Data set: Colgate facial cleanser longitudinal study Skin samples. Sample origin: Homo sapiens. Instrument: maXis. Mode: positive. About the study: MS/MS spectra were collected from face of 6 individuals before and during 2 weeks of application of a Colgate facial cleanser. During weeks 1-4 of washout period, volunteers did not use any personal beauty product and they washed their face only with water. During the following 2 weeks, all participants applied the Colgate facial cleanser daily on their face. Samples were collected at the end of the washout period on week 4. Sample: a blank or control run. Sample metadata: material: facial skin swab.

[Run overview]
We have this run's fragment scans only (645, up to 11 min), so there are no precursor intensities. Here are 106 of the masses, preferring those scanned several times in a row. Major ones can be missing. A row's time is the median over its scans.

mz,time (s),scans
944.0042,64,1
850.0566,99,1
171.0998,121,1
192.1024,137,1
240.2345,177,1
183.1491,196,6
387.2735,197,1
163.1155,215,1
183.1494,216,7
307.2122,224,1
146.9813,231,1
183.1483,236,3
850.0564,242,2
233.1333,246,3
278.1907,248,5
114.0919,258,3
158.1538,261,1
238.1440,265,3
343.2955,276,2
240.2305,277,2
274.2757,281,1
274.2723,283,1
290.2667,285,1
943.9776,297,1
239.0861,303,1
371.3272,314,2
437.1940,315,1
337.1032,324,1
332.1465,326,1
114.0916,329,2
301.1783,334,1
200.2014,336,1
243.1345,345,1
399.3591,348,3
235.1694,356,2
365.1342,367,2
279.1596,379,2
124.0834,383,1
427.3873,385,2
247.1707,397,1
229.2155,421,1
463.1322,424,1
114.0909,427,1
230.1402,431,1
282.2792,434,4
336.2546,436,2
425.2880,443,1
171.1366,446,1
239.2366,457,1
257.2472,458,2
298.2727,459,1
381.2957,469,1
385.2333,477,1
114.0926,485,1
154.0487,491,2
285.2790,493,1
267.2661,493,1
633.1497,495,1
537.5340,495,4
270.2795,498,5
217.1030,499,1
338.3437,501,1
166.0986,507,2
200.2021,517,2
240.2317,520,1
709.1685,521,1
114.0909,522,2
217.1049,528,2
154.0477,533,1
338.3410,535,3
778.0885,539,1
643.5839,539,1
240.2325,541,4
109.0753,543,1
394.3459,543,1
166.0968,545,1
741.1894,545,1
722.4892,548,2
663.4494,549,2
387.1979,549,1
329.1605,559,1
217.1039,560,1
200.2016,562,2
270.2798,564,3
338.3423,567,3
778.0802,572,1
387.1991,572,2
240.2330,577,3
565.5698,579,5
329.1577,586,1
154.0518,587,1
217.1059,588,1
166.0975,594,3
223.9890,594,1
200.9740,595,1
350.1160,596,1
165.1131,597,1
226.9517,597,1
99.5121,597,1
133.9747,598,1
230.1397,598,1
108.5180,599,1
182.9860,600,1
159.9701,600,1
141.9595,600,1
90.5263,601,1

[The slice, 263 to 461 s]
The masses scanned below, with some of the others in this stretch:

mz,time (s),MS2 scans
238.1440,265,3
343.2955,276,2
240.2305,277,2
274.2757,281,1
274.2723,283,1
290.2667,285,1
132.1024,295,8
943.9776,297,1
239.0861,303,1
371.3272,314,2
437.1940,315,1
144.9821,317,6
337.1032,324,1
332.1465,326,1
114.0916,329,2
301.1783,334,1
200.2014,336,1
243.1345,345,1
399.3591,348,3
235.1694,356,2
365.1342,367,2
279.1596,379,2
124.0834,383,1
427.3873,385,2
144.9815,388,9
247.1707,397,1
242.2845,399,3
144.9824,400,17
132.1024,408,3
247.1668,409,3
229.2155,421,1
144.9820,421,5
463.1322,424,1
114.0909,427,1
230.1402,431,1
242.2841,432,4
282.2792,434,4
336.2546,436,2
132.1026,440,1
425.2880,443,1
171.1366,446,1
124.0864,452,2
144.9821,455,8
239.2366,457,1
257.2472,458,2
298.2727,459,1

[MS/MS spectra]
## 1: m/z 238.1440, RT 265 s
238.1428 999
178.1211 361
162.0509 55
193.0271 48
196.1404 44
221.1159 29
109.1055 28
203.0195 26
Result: Ion formula probably C13H20NO3+. (p = 0.65).
Assigned peaks: 178.1211 C11H16NO+ (C2H4O2 lost); 221.1159 C13H17O3+ (NH3 lost); 238.1428 C13H20NO3+ (precursor)

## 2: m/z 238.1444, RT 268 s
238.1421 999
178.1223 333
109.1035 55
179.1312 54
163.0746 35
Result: Ion formula probably C13H20NO3+. (p = 0.74).
Assigned peaks: 163.0746 C10H11O2+ (C3H9NO lost); 178.1223 C11H16NO+ (C2H4O2 lost); 238.1421 C13H20NO3+ (precursor)

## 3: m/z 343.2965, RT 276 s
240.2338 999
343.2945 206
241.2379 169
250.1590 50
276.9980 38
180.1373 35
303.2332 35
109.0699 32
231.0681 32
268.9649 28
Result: Composition C19H39N2O3+; not identified further. (p = 1.00).
Assigned peaks: 240.2338 C15H30NO+; 343.2945 C19H39N2O3+ (precursor)

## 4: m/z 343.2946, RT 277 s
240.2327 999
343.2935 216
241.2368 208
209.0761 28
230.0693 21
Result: Composition C19H39N2O3+; not identified further. (p = 1.00). Class: Carboxylic acids and derivatives.
Assigned peaks: 240.2327 C15H30NO+; 343.2935 C19H39N2O3+ (precursor)

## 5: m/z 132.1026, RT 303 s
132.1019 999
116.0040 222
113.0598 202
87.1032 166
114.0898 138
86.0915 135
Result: Ion formula probably C6H14NO2+.

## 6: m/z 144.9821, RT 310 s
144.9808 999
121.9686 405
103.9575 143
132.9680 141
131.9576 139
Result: Reads as inorganic or metal-containing ion. (p = 0.80)

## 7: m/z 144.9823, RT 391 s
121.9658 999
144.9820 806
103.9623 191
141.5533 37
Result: Ion formula probably C5H2N2NaS+. Some main peaks are unassigned, so the spectrum may be mixed.

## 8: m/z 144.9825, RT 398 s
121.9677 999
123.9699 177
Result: Ion formula probably C5H2N2NaS+. A better scan would help confirm this. Some main peaks are unassigned, so the spectrum may be mixed.

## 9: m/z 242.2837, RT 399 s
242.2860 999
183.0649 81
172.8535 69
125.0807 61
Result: Composition C16H36N+; not identified further.

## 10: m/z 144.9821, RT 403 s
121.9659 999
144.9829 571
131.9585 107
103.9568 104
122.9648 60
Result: Ion formula probably C5H2N2NaS+. A better scan would help confirm this. Some main peaks are unassigned, so the spectrum may be mixed.

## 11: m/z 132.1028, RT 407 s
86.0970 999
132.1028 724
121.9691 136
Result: Likely formula C6H13NO2 ([M+H]+, ion C6H14NO2+). (p = 0.98). Class: Carboxylic acids and derivatives.
Assigned peaks: 86.0970 C5H12N+ (CH2O2 lost); 132.1028 C6H14NO2+ (precursor)
Candidates for C6H13NO2 [M+H]+, with the chance of each: Leucine, CC(C)CC(N)C(=O)O, p=25%; Isoleucine, CCC(C)C(N)C(=O)O, p=8%; none of these, p=67%

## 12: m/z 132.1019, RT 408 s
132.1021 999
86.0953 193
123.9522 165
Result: Likely formula C6H13NO2 ([M+H]+, ion C6H14NO2+). A better scan would help confirm this. (p = 0.92).
Assigned peaks: 86.0953 C5H12N+ (CH2O2 lost); 132.1021 C6H14NO2+ (precursor)
Candidates for C6H13NO2 [M+H]+, with the chance of each: Leucine, CC(C)CC(N)C(=O)O, p=45%; Isoleucine, CCC(C)C(N)C(=O)O, p=7%; none of these, p=48%

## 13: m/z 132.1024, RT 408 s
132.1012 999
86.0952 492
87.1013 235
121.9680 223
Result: Likely formula C6H13NO2 ([M+H]+, ion C6H14NO2+). (p = 0.88).
Assigned peaks: 86.0952 C5H12N+ (CH2O2 lost); 132.1012 C6H14NO2+ (precursor)
Candidates for C6H13NO2 [M+H]+, with the chance of each: Leucine, CC(C)CC(N)C(=O)O, p=14%; Isoleucine, CCC(C)C(N)C(=O)O, p=8%; none of these, p=78%

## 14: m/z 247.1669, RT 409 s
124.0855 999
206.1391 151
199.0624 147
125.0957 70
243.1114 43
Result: The ion at 124.0855 would be the monomer if this is a proton-bound dimer. Formula: undetermined. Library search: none.

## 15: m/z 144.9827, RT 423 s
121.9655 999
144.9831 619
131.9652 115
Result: Ion formula probably C5H2N2NaS+. A better scan would help confirm this. Some main peaks are unassigned, so the spectrum may be mixed.

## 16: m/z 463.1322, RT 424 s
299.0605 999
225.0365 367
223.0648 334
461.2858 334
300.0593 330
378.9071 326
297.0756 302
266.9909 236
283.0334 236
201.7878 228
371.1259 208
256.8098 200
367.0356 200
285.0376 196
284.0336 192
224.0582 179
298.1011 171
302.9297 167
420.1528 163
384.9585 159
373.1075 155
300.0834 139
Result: Ion formula probably C23H22F3N2O3S+. A better scan would help confirm this. (p = 0.70).
Assigned peaks: 223.0648 C14H8FN2+; 367.0356 C16H10F3N2O3S+ (C7H12 lost)

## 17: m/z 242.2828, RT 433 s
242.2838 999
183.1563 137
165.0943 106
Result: Ion formula probably C16H36N+. A better scan would help confirm this.

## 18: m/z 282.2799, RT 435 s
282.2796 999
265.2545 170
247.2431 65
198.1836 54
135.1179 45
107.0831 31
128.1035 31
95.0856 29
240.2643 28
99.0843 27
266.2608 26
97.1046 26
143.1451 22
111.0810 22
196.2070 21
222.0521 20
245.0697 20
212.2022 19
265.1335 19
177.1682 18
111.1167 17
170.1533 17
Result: Composition C18H36NO+; not identified further.

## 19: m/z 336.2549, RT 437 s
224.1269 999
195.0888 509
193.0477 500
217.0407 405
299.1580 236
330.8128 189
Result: Composition C20H34NO3+; not identified further. A better scan would help confirm this. (p = 0.96).
Assigned peaks: 224.1269 C12H18NO3+

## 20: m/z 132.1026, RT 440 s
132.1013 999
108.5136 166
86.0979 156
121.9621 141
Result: Ion formula probably C6H14NO2+. A better scan would help confirm this.

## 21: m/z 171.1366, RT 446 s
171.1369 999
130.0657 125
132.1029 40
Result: Ion formula probably C10H19O2+. A better scan would help confirm this.

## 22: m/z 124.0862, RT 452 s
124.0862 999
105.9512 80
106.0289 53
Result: Ion formula probably C6H10N3+. A better scan would help confirm this.

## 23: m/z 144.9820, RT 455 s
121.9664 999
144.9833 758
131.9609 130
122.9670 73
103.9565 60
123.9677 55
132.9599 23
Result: Reads as inorganic or metal-containing ion. (p = 0.80)

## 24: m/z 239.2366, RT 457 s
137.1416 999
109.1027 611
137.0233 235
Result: Composition C16H31O+; not identified further. A better scan would help confirm this.

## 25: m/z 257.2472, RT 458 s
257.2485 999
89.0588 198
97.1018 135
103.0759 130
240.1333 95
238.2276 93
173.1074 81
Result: [M+H]+ of C16H32O2; a weak lead is Ethyl myristate, CCCCCCCCCCCCCC(=O)OCC or something close to it. (p = 0.66).
Assigned peaks: 97.1018 C7H13+; 103.0759 C5H11O2+; 257.2485 C16H33O2+ (precursor)
Candidates for C16H32O2 [M+H]+, with the chance of each: Ethyl myristate, CCCCCCCCCCCCCC(=O)OCC, p=49%; Methyl pentadecanoate, CCCCCCCCCCCCCCC(=O)OC, p=7%; Palmitic acid, CCCCCCCCCCCCCCCC(=O)O, p=7%; none of these, p=37%

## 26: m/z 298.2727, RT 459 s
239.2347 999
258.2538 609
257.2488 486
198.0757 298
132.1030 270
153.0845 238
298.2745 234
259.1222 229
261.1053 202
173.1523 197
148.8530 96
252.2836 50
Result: Composition C18H36NO2+; not identified further. (p = 0.96).
Assigned peaks: 173.1523 C10H21O2+; 239.2347 C16H31O+ (C2H5NO lost); 257.2488 C16H33O2+ (C2H3N lost); 298.2745 C18H36NO2+ (precursor)

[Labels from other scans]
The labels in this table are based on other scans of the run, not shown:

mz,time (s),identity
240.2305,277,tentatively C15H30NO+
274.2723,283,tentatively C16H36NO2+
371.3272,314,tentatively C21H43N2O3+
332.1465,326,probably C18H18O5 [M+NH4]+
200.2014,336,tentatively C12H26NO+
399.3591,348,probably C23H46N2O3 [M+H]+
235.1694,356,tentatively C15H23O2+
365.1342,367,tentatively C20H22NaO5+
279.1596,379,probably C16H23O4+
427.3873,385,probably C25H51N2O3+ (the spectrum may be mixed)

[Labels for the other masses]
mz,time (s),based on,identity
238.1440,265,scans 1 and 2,tentatively C13H20NO3+
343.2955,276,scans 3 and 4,C19H39N2O3+
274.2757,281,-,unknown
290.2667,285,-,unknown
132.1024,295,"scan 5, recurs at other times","tentatively C6H14NO2+ (perhaps background, or a peak's tail)"
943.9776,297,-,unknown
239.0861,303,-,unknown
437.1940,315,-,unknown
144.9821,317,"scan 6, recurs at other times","probably an inorganic or metal-containing ion (perhaps background, or a peak's tail)"
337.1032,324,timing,probably [M+Na]+ of the molecule that gives 332.1465 (C18H18O5)
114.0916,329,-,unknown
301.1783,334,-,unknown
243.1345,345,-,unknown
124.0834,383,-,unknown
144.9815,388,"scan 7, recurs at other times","tentatively C5H2N2NaS+ (the spectrum may be mixed) (perhaps background, or a peak's tail)"
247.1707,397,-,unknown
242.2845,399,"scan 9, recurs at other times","probably C16H36N+ (perhaps background, or a peak's tail)"
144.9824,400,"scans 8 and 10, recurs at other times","tentatively C5H2N2NaS+ (the spectrum may be mixed) (perhaps background, or a peak's tail)"
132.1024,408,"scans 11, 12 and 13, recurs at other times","probably C6H13NO2 [M+H]+ (perhaps background, or a peak's tail)"
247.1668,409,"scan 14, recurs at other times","unknown (perhaps background, or a peak's tail)"
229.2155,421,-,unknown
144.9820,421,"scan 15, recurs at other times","tentatively C5H2N2NaS+ (the spectrum may be mixed) (perhaps background, or a peak's tail)"
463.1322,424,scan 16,tentatively C23H22F3N2O3S+
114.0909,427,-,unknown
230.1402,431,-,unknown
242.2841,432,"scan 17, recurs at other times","tentatively C16H36N+ (perhaps background, or a peak's tail)"
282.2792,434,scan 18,probably C18H36NO+
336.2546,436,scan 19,probably C20H34NO3+
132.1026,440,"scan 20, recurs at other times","tentatively C6H14NO2+ (perhaps background, or a peak's tail)"
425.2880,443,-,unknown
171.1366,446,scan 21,tentatively C10H19O2+
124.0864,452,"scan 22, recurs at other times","tentatively C6H10N3+ (perhaps background, or a peak's tail)"
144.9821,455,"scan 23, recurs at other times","probably an inorganic or metal-containing ion (perhaps background, or a peak's tail)"
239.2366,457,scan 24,probably C16H31O+
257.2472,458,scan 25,"tentatively Ethyl myristate or an isomer, C16H32O2 [M+H]+"
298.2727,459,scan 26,C18H36NO2+

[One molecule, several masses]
- At 326 s, 2 masses probably come from one molecule, C18H18O5: 332.1465 [M+NH4]+ and 337.1032 [M+Na]+.